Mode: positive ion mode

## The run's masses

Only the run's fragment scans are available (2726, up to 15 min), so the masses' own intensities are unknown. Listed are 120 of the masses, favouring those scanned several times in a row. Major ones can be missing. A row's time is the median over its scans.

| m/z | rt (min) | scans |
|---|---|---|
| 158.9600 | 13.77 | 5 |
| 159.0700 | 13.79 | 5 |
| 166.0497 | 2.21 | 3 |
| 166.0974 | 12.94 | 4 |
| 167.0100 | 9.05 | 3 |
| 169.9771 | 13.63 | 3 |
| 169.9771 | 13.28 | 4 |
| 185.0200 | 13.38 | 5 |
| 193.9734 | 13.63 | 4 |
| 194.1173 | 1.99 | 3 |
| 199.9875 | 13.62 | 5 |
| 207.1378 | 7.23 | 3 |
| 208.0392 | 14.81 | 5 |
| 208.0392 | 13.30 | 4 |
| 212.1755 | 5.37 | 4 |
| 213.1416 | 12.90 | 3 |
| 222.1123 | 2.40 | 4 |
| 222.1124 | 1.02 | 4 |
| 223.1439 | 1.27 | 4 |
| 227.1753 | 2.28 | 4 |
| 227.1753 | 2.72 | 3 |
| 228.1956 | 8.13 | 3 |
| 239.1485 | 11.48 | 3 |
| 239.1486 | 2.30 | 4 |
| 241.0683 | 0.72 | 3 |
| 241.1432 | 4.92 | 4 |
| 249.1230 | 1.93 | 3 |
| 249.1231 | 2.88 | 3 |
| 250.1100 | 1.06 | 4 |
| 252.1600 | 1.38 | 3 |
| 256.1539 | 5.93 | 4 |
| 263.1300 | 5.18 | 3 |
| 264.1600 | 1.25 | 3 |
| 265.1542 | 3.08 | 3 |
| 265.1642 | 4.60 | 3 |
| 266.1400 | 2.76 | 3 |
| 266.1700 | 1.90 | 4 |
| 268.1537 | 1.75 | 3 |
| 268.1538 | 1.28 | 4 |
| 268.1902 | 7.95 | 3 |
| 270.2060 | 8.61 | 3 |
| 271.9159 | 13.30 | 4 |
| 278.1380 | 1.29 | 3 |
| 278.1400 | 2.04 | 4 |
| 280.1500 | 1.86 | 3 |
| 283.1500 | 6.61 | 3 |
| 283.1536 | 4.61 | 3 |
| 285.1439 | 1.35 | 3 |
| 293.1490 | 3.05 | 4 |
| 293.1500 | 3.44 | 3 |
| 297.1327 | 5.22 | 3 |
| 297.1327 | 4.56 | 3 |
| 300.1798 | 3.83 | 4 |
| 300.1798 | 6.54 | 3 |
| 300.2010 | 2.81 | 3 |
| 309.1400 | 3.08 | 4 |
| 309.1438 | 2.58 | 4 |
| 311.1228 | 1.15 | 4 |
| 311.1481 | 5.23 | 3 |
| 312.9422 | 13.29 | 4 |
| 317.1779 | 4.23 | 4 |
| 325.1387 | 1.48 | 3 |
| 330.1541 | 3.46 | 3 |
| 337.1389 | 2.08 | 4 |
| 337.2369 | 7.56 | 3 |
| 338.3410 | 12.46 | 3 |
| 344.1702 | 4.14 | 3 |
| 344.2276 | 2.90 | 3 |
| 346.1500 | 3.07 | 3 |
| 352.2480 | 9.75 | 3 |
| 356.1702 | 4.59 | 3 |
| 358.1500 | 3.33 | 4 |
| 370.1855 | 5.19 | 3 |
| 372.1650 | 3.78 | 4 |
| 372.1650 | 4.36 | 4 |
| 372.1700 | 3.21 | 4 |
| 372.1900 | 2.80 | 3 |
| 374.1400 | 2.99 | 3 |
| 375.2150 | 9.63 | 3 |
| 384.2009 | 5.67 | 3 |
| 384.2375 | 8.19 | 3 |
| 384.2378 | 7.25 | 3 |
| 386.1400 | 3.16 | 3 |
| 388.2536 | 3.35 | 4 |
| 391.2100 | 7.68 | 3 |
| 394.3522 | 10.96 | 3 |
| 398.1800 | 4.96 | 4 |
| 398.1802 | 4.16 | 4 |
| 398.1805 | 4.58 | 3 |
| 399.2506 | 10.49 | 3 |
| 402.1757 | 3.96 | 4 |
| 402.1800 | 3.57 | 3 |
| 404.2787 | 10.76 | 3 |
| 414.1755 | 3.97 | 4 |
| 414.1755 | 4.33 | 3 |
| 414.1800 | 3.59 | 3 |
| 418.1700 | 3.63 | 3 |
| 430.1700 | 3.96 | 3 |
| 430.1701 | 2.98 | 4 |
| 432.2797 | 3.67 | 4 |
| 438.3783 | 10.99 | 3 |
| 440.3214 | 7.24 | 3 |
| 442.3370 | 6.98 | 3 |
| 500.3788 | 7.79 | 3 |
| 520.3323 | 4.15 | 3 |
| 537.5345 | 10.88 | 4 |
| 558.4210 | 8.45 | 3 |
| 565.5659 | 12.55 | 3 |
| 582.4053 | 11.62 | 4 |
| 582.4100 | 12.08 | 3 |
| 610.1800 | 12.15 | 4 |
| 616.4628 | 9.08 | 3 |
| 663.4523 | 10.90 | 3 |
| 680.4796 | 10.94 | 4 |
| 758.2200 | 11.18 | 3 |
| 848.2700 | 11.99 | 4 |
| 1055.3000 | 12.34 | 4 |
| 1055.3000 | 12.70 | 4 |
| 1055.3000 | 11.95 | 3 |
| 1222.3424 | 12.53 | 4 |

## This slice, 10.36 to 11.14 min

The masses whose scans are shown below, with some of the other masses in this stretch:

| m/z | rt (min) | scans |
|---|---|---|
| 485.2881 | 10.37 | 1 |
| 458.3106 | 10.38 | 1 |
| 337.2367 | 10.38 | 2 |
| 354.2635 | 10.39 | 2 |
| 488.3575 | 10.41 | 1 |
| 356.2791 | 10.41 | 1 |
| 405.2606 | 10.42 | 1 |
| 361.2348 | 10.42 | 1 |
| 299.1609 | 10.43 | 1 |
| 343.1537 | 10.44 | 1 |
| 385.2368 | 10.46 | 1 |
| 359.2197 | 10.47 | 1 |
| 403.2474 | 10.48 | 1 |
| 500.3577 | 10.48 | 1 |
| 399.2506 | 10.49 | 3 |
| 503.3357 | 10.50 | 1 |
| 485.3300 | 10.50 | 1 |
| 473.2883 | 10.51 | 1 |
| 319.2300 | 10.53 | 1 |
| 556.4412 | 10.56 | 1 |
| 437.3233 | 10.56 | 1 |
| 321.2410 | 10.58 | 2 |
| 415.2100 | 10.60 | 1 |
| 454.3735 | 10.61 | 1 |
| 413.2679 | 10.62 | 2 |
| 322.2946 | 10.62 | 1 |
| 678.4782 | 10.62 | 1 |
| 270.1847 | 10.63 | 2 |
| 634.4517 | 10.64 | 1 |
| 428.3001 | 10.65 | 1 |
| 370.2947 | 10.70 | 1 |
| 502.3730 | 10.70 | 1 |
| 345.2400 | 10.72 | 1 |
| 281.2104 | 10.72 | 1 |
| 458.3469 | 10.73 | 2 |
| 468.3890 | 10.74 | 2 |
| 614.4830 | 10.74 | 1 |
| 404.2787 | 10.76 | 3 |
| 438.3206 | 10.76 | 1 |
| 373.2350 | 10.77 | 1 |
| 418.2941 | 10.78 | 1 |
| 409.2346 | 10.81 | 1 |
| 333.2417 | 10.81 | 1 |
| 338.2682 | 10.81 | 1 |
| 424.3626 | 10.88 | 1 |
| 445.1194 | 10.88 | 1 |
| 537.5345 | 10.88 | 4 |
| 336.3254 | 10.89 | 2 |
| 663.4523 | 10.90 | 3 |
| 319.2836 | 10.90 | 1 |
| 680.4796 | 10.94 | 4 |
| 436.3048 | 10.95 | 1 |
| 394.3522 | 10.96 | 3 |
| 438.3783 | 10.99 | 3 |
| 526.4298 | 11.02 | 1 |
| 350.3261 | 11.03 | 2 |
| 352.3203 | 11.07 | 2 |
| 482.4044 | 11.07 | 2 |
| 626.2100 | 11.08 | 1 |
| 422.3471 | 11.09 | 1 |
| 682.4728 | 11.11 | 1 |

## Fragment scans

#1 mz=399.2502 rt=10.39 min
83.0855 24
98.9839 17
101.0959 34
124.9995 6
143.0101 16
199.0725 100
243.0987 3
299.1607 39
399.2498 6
[M+H]+, C18H39O7P, CCCCOCCOP(=O)(OCCOCCCC)OCCOCCCC, Tri(butoxyethyl)phosphate [level 2]. Class: Organic acids and derivatives / Organic phosphoric acids and derivatives.
Assigned peaks:
- 83.0855 C6H11+
- 98.9839 H4O4P+
- 101.0959 C6H13O+ from *CCOCCCC
- 124.9995 C2H6O4P+
- 143.0101 C2H8O5P+
- 199.0725 C6H16O5P+
- 243.0987 C8H20O6P+
- 299.1607 C12H28O6P+ from *OP(=O)(OCCOCCCC)OCCOCCCC
- 399.2498 precursor

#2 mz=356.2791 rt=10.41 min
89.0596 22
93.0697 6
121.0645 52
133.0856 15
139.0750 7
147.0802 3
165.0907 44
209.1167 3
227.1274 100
Ion formula C20H38NO4+; adduct and structure open. Likely class: Benzene and substituted derivatives.
Assigned peaks:
- 93.0697 C7H9+
- 121.0645 C8H9O+
- 139.0750 C8H11O2+
- 165.0907 C10H13O2+
- 227.1274 C12H19O4+

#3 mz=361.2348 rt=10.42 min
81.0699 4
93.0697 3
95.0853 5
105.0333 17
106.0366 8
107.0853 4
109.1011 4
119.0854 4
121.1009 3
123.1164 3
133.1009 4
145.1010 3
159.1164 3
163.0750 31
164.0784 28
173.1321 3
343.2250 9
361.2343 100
Ion C20H34NaO4+, likely [M+Na]+ of C20H34O4; structure open.
Assigned peaks:
- 81.0699 C6H9+
- 93.0697 C7H9+
- 95.0853 C7H11+
- 105.0333 C7H5O+
- 107.0853 C8H11+
- 109.1011 C8H13+
- 119.0854 C9H11+
- 123.1164 C9H15+
- 163.0750 C10H11O2+
- 173.1321 C13H17+
- 361.2343 precursor

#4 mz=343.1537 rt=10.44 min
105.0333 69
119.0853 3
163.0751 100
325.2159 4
Ion formula C20H23O5+; adduct and structure open. Likely class: Benzene and substituted derivatives.
Assigned peaks:
- 105.0333 C7H5O+
- 163.0751 C10H11O2+

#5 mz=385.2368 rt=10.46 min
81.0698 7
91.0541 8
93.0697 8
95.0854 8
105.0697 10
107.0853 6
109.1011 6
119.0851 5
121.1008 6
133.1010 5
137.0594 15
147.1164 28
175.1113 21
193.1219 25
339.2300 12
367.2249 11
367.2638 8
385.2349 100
Ion formula C24H33O4+; adduct and structure open.
Assigned peaks:
- 81.0698 C6H9+
- 91.0541 C7H7+
- 93.0697 C7H9+
- 95.0854 C7H11+
- 105.0697 C8H9+
- 107.0853 C8H11+
- 109.1011 C8H13+
- 119.0851 C9H11+
- 137.0594 C8H9O2+
- 147.1164 C11H15+
- 175.1113 C12H15O+
- 193.1219 C12H17O2+
- 339.2300 C23H31O2+ loss of CH2O2
- 367.2249 C24H31O3+ loss of H2O
- 385.2349 precursor

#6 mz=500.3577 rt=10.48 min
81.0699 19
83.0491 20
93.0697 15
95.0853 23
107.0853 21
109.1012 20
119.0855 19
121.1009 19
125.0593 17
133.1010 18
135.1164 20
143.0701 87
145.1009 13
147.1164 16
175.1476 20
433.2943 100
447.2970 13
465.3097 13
Ion C27H50NO7+, likely [M+NH4]+ of C27H46O7; structure open.
Assigned peaks:
- 81.0699 C6H9+
- 83.0491 C5H7O+
- 93.0697 C7H9+
- 95.0853 C7H11+
- 107.0853 C8H11+
- 109.1012 C8H13+
- 119.0855 C9H11+
- 125.0593 C7H9O2+
- 135.1164 C10H15+
- 143.0701 C7H11O3+
- 147.1164 C11H15+
- 175.1476 C13H19+
- 433.2943 C26H41O5+

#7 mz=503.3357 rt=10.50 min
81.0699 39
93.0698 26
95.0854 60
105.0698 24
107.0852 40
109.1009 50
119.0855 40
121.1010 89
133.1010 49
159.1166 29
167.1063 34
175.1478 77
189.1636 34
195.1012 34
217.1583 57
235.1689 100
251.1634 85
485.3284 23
Ion formula C30H47O6+; adduct and structure open.
Assigned peaks:
- 81.0699 C6H9+
- 93.0698 C7H9+
- 95.0854 C7H11+
- 105.0698 C8H9+
- 107.0852 C8H11+
- 109.1009 C8H13+
- 119.0855 C9H11+
- 167.1063 C10H15O2+
- 175.1478 C13H19+
- 189.1636 C14H21+
- 195.1012 C11H15O3+
- 217.1583 C15H21O+
- 235.1689 C15H23O2+
- 251.1634 C15H23O3+

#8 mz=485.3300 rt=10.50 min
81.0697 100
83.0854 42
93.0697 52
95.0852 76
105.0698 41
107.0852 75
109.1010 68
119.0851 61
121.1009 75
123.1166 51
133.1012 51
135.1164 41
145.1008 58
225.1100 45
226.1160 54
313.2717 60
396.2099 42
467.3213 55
Small ions: 135.1164 C10H15+, 123.1166 C9H15+, 119.0851 C9H11+, 109.1010 C8H13+, 107.0852 C8H11+, 105.0698 C8H9+, 95.0852 C7H11+, 93.0697 C7H9+, 83.0854 C6H11+, 81.0697 C6H9+. Formula: undetermined. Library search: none.

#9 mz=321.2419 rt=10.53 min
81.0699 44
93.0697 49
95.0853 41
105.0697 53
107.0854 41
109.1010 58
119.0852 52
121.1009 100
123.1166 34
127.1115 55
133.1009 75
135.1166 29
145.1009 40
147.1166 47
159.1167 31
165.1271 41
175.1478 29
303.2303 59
Ion formula C20H33O3+; adduct and structure open.
Assigned peaks:
- 81.0699 C6H9+
- 93.0697 C7H9+
- 95.0853 C7H11+
- 105.0697 C8H9+
- 107.0854 C8H11+
- 109.1010 C8H13+
- 119.0852 C9H11+
- 123.1166 C9H15+
- 127.1115 C8H15O+
- 135.1166 C10H15+
- 147.1166 C11H15+
- 165.1271 C11H17O+
- 175.1478 C13H19+
- 303.2303 C20H31O2+ loss of H2O

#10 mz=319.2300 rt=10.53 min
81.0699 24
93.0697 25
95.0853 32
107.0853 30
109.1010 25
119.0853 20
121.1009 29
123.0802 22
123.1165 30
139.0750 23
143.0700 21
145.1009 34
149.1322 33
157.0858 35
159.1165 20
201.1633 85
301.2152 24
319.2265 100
Ranked ion formulas (unconfirmed): C17H35O3S+, score 0.66. The first would be C17H34O3S as [M+H]+. Under C17H35O3S+: fragment formulas: 201.1633 C15H21+, 157.0858 C8H13O3+, 149.1322 C11H17+, 143.0700 C7H11O3+, 139.0750 C8H11O2+, 123.1165 C9H15+, 119.0853 C9H11+, 109.1010 C8H13+, 107.0853 C8H11+, 95.0853 C7H11+, 93.0697 C7H9+, 81.0699 C6H9+. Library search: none.

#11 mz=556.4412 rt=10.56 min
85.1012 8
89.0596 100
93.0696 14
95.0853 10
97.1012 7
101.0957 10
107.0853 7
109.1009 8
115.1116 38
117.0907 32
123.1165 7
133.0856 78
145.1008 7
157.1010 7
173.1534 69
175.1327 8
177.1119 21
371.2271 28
Ion C28H62NO9+, likely [M+NH4]+ of C28H58O9; structure open. Likely class: Organooxygen compounds.
Assigned peaks:
- 85.1012 C6H13+
- 89.0596 C4H9O2+
- 93.0696 C7H9+
- 95.0853 C7H11+
- 97.1012 C7H13+
- 101.0957 C6H13O+
- 107.0853 C8H11+
- 109.1009 C8H13+
- 115.1116 C7H15O+
- 117.0907 C6H13O2+
- 123.1165 C9H15+
- 157.1010 C12H13+
- 173.1534 C10H21O2+
- 175.1327 C9H19O3+
- 177.1119 C8H17O4+
- 371.2271 C16H35O9+

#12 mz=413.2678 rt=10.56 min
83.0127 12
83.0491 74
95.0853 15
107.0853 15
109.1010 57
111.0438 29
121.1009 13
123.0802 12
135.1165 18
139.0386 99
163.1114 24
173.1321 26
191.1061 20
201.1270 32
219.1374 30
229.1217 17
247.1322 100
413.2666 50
Ion formula C26H37O4+; adduct and structure open. Likely class: Prenol lipids.
Assigned peaks:
- 83.0127 C4H3O2+
- 83.0491 C5H7O+
- 95.0853 C7H11+
- 107.0853 C8H11+
- 109.1010 C8H13+
- 111.0438 C6H7O2+
- 135.1165 C10H15+
- 139.0386 C7H7O3+
- 163.1114 C11H15O+
- 173.1321 C13H17+
- 191.1061 C12H15O2+
- 201.1270 C14H17O+
- 219.1374 C14H19O2+
- 229.1217 C15H17O2+
- 247.1322 C15H19O3+
- 413.2666 precursor

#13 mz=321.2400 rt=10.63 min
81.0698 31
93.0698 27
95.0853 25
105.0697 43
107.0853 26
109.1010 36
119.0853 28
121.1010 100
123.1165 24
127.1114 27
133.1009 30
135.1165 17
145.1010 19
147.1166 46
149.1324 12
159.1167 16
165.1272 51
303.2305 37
Small ions: 127.1114 C8H15O+, 123.1165 C9H15+, 119.0853 C9H11+, 109.1010 C8H13+, 107.0853 C8H11+, 105.0697 C8H9+, 95.0853 C7H11+, 93.0698 C7H9+, 81.0698 C6H9+. Ranked ion formulas (unconfirmed): C18H34NaO3+, score 0.09. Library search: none.

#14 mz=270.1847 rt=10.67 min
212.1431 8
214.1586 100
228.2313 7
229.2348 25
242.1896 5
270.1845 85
Ion C18H24NO+, likely [M+H]+ of C18H23NO; structure open.
Assigned peaks:
- 212.1431 C15H18N+ loss of C3H6O
- 214.1586 C15H20N+ loss of C3H4O
- 242.1896 C17H24N+ loss of CO
- 270.1845 precursor

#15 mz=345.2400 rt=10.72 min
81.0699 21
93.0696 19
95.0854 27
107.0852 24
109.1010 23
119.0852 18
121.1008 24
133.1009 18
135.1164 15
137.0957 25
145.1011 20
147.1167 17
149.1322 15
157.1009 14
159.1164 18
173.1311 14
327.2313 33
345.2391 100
Best ion formula, uncertain: C20H34NaO3+. This ion alone may not settle the call.
Assigned peaks:
- 81.0699 C6H9+
- 93.0696 C7H9+
- 95.0854 C7H11+
- 107.0852 C8H11+
- 109.1010 C8H13+
- 119.0852 C9H11+
- 135.1164 C10H15+
- 137.0957 C9H13O+
- 147.1167 C11H15+
- 149.1322 C11H17+
- 157.1009 C12H13+
- 345.2391 precursor

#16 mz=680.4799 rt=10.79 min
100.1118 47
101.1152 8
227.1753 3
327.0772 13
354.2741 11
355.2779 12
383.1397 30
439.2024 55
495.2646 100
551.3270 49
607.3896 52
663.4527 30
Ion formula C42H67NO4P+; adduct and structure open. Likely class: Organic phosphoric acids and derivatives.
Assigned peaks:
- 327.0772 C18H16O4P+
- 383.1397 C22H24O4P+
- 439.2024 C26H32O4P+
- 495.2646 C30H40O4P+
- 551.3270 C34H48O4P+
- 607.3896 C38H56O4P+ loss of C4H11N
- 663.4527 C42H64O4P+ loss of NH3

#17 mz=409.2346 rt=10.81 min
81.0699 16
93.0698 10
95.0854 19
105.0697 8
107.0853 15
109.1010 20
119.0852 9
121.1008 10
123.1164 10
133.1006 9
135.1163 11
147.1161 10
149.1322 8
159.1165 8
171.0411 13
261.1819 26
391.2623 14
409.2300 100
Small ions: 149.1322 C11H17+, 147.1161 C11H15+, 135.1163 C10H15+, 123.1164 C9H15+, 119.0852 C9H11+, 109.1010 C8H13+, 107.0853 C8H11+, 105.0697 C8H9+, 95.0854 C7H11+, 93.0698 C7H9+, 81.0699 C6H9+. Ranked ion formulas (unconfirmed): C24H34NaO4+, score 0.12. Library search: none.

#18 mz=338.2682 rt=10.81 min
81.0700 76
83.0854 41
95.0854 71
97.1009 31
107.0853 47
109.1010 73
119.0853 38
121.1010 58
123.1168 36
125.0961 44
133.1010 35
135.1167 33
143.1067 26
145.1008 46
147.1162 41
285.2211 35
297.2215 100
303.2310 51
Ion C20H36NO3+, likely [M+NH4]+ of C20H32O3; structure open.
Assigned peaks:
- 81.0700 C6H9+
- 83.0854 C6H11+
- 95.0854 C7H11+
- 97.1009 C7H13+
- 107.0853 C8H11+
- 109.1010 C8H13+
- 119.0853 C9H11+
- 123.1168 C9H15+
- 125.0961 C8H13O+
- 135.1167 C10H15+
- 143.1067 C8H15O2+
- 147.1162 C11H15+
- 285.2211 C20H29O+ loss of 2 H2O + NH3
- 303.2310 C20H31O2+ loss of H2O + NH3

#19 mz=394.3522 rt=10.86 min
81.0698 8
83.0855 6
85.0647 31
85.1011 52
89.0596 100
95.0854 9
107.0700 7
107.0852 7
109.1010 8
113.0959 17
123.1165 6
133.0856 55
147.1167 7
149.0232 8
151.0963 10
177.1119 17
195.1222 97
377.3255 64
Ion C21H48NO5+, likely [M+NH4]+ of C21H44O5; structure open. Likely class: Organooxygen compounds.
Assigned peaks:
- 81.0698 C6H9+
- 83.0855 C6H11+
- 85.0647 C5H9O+
- 85.1011 C6H13+
- 95.0854 C7H11+
- 107.0700 C4H11O3+
- 107.0852 C8H11+
- 109.1010 C8H13+
- 113.0959 C7H13O+
- 123.1165 C9H15+
- 147.1167 C11H15+
- 151.0963 C6H15O4+
- 195.1222 C8H19O5+
- 377.3255 C21H45O5+ loss of NH3
Structure candidates for C21H44O5 [M+NH4]+, most likely first:
- 0.39 2-[2-[2-(2-tridecoxyethoxy)ethoxy]ethoxy]ethanol, CCCCCCCCCCCCCOCCOCCOCCOCCO
- 0.11 2-[2-[2-[2-(11-methyldodecoxy)ethoxy]ethoxy]ethoxy]ethanol, CC(C)CCCCCCCCCCOCCOCCOCCOCCO
- 0.03 CCCCCCCCCC(C)CCOCCOCCOCCOCCO (in silico)
- 0.47 other

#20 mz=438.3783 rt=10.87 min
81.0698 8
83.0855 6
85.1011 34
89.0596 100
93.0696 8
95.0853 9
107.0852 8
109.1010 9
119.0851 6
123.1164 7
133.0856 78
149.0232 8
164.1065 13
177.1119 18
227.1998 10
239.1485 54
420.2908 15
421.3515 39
Ion C23H52NO6+, likely [M+NH4]+ of C23H48O6; structure open. Likely class: Organooxygen compounds.
Assigned peaks:
- 81.0698 C6H9+
- 83.0855 C6H11+
- 85.1011 C6H13+
- 93.0696 C7H9+
- 95.0853 C7H11+
- 107.0852 C8H11+
- 109.1010 C8H13+
- 119.0851 C9H11+
- 123.1164 C9H15+
- 164.1065 C10H14NO+
- 227.1998 C14H27O2+
- 239.1485 C10H23O6+
- 421.3515 C23H49O6+ loss of NH3

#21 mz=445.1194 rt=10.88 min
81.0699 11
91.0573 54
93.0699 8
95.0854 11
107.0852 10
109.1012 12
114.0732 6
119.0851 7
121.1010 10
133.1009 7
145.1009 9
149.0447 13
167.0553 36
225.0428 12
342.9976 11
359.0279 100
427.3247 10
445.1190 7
Likely siloxane background ion.

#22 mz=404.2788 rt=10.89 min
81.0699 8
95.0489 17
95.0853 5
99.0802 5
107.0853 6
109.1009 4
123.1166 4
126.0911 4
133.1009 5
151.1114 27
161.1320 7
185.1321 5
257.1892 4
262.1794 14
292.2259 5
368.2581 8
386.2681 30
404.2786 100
Ion formula C24H38NO4+; adduct and structure open.
Assigned peaks:
- 81.0699 C6H9+
- 95.0489 C6H7O+
- 95.0853 C7H11+
- 99.0802 C6H11O+
- 107.0853 C8H11+
- 109.1009 C8H13+
- 123.1166 C9H15+
- 126.0911 C7H12NO+
- 151.1114 C10H15O+
- 161.1320 C12H17+
- 185.1321 C14H17+
- 257.1892 C18H25O+
- 262.1794 C16H24NO2+
- 292.2259 C18H30NO2+
- 368.2581 C24H34NO2+ loss of 2 H2O
- 386.2681 C24H36NO3+ loss of H2O
- 404.2786 precursor

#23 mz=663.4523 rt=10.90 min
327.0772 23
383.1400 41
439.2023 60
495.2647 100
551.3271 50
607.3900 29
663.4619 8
[M+H]+ of Tris(2,4-di-tert-butylphenyl)phosphate (C42H63O4P); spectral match. c1(C(C)(C)C)cc(C(C)(C)C)ccc1OP(=O)(Oc1ccc(C(C)(C)C)cc1C(C)(C)C)Oc1ccc(C(C)(C)C)cc1C(C)(C)C.
Assigned peaks:
- 383.1400 C22H24O4P+
- 439.2023 C26H32O4P+
- 495.2647 C30H40O4P+
- 551.3271 C34H48O4P+
- 607.3900 C38H56O4P+ loss of C4H8

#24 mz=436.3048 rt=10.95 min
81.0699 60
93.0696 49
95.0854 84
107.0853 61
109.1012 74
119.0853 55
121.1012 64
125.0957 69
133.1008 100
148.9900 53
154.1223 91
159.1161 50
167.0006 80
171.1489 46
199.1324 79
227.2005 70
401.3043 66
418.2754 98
Best ion formula, uncertain: C25H42NO5+.
Assigned peaks:
- 81.0699 C6H9+
- 93.0696 C7H9+
- 95.0854 C7H11+
- 107.0853 C8H11+
- 109.1012 C8H13+
- 119.0853 C9H11+
- 125.0957 C8H13O+
- 154.1223 C9H16NO+
- 199.1324 C11H19O3+
- 227.2005 C14H27O2+

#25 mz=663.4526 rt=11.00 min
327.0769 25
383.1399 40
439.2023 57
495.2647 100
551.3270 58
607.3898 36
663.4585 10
Neutral formula C42H63O4P ([M+H]+); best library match Tris(2,4-di-tert-butylphenyl)phosphate, SMILES CC(C)(C)c1ccc(OP(=O)(Oc2ccc(C(C)(C)C)cc2C(C)(C)C)Oc2ccc(C(C)(C)C)cc2C(C)(C)C)c(C(C)(C)C)c1. (Organic acids and derivatives > Organic phosphoric acids and derivatives).
Assigned peaks:
- 383.1399 C22H24O4P+
- 439.2023 C26H32O4P+
- 495.2647 C30H40O4P+
- 551.3270 C34H48O4P+
- 607.3898 C38H56O4P+ loss of C4H8
- 663.4585 precursor

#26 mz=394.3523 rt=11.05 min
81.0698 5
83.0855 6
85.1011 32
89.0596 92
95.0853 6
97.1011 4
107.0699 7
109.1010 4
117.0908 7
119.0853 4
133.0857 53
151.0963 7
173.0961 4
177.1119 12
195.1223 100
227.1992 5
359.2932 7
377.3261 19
Ion C21H48NO5+, likely [M+NH4]+ of C21H44O5; structure open.
Assigned peaks:
- 81.0698 C6H9+
- 83.0855 C6H11+
- 85.1011 C6H13+
- 95.0853 C7H11+
- 97.1011 C7H13+
- 107.0699 C4H11O3+
- 109.1010 C8H13+
- 117.0908 C6H13O2+
- 151.0963 C6H15O4+
- 195.1223 C8H19O5+
- 377.3261 C21H45O5+ loss of NH3
Structure candidates for C21H44O5 [M+NH4]+, most likely first:
- 0.13 2-[2-[2-(2-tridecoxyethoxy)ethoxy]ethoxy]ethanol, CCCCCCCCCCCCCOCCOCCOCCOCCO
- 0.06 2-[2-[2-(2-tridecan-7-yloxyethoxy)ethoxy]ethoxy]ethanol, CCCCCCC(CCCCCC)OCCOCCOCCOCCO
- 0.04 CCCCCCCCCCCC(C)OCCOCCOCCOCCO (in silico)
- 0.77 other

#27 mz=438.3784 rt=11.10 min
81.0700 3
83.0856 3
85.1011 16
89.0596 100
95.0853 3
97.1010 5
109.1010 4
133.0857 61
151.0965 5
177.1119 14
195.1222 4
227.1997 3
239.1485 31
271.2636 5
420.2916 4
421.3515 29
Ion C23H52NO6+, likely [M+NH4]+ of C23H48O6; structure open. Likely class: Organooxygen compounds.
Assigned peaks:
- 85.1011 C6H13+
- 97.1010 C7H13+
- 151.0965 C6H15O4+
- 239.1485 C10H23O6+
- 421.3515 C23H49O6+ loss of NH3

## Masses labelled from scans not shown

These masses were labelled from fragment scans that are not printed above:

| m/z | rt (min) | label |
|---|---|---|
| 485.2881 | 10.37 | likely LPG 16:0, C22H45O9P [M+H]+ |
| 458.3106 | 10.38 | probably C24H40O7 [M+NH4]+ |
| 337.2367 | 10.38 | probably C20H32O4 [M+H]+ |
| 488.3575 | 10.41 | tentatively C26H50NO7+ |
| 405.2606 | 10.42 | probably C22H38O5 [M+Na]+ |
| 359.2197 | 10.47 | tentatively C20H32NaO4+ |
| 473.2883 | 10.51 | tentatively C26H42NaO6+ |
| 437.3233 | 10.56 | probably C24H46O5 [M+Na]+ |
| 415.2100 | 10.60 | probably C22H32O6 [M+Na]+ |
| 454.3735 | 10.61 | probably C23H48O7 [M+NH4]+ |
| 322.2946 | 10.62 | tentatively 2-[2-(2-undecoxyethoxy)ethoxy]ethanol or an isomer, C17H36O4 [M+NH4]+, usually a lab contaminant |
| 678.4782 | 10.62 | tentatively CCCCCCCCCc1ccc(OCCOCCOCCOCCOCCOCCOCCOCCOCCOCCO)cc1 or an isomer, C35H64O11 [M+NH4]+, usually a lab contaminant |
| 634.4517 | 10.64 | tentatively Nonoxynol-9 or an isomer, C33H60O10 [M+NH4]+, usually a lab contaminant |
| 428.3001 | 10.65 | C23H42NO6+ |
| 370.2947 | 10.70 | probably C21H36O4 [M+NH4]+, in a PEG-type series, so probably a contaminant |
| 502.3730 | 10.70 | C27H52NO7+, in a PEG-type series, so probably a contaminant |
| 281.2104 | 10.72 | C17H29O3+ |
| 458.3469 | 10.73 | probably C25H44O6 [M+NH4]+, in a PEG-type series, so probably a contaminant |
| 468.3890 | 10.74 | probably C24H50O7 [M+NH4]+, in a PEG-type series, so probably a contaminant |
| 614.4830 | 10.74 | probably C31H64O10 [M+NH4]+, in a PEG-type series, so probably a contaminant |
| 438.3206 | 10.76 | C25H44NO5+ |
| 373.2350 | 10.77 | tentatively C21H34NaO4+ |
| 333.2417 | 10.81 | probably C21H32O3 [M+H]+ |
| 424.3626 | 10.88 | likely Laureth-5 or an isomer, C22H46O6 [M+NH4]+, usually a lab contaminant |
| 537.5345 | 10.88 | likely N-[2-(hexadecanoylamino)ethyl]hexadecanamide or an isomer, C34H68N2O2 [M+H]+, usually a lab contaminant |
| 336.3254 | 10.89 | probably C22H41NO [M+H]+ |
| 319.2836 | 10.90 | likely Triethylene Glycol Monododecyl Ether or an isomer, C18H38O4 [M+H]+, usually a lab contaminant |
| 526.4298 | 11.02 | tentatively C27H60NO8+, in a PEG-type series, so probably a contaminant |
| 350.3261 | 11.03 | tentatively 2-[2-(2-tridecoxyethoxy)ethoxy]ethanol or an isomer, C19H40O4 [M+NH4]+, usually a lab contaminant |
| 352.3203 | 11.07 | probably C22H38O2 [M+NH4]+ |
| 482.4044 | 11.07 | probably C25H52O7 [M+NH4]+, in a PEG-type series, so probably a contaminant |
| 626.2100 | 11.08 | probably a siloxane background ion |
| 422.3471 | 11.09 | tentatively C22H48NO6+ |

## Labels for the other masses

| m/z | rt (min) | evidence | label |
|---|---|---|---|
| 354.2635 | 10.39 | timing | probably [M+NH4]+ of the molecule that gives 337.2367 (C20H32O4) |
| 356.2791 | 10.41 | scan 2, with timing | probably [M+NH4]+ of the molecule that gives 361.2348 (C20H34O4) |
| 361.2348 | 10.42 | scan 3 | probably C20H34O4 [M+Na]+ |
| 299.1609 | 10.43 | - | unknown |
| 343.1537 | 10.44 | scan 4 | C20H23O5+ |
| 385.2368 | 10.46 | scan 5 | C24H33O4+ |
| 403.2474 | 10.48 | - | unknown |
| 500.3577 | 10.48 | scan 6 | probably C27H46O7 [M+NH4]+ |
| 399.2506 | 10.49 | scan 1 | putatively Tri(butoxyethyl)phosphate, C18H39O7P [M+H]+, usually a lab contaminant |
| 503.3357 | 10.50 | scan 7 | C30H47O6+ |
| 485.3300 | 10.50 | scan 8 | unknown |
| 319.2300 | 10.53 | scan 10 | unknown |
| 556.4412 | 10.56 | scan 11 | probably C28H58O9 [M+NH4]+, in a PEG-type series, so probably a contaminant |
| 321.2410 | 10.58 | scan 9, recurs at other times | C20H33O3+ (perhaps background, or a peak's tail) |
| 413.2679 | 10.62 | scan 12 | C26H37O4+ |
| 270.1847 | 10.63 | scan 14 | probably C18H23NO [M+H]+ |
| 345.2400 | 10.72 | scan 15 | tentatively C20H34NaO3+ |
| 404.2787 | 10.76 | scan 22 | C24H38NO4+ |
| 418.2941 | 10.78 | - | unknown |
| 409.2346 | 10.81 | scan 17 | unknown |
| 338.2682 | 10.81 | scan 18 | probably C20H32O3 [M+NH4]+ |
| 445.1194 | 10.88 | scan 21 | probably a siloxane background ion |
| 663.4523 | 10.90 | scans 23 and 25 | putatively Tris(2,4-di-tert-butylphenyl)phosphate, C42H63O4P [M+H]+, usually a lab contaminant |
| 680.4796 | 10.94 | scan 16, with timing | probably [M+NH4]+ of the molecule that gives 663.4523 (putatively Tris(2,4-di-tert-butylphenyl)phosphate), usually a lab contaminant |
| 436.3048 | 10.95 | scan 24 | tentatively C25H42NO5+ |
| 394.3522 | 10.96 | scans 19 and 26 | probably C21H44O5 [M+NH4]+, in a PEG-type series, so probably a contaminant |
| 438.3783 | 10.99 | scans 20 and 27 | probably C23H48O6 [M+NH4]+, in a PEG-type series, so probably a contaminant |
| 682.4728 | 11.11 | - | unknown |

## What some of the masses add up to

- At 10.38 min, 2 masses probably come from one molecule, C20H32O4: 337.2367 [M+H]+ and 354.2635 [M+NH4]+.
- At 10.42 min, 2 masses probably come from one molecule, C20H34O4: 361.2348 [M+Na]+ and 356.2791 [M+NH4]+.
- At 10.90 min, 2 masses probably come from one molecule, putatively Tris(2,4-di-tert-butylphenyl)phosphate (C42H63O4P), usually a lab contaminant: 663.4523 [M+H]+ and 680.4796 [M+NH4]+.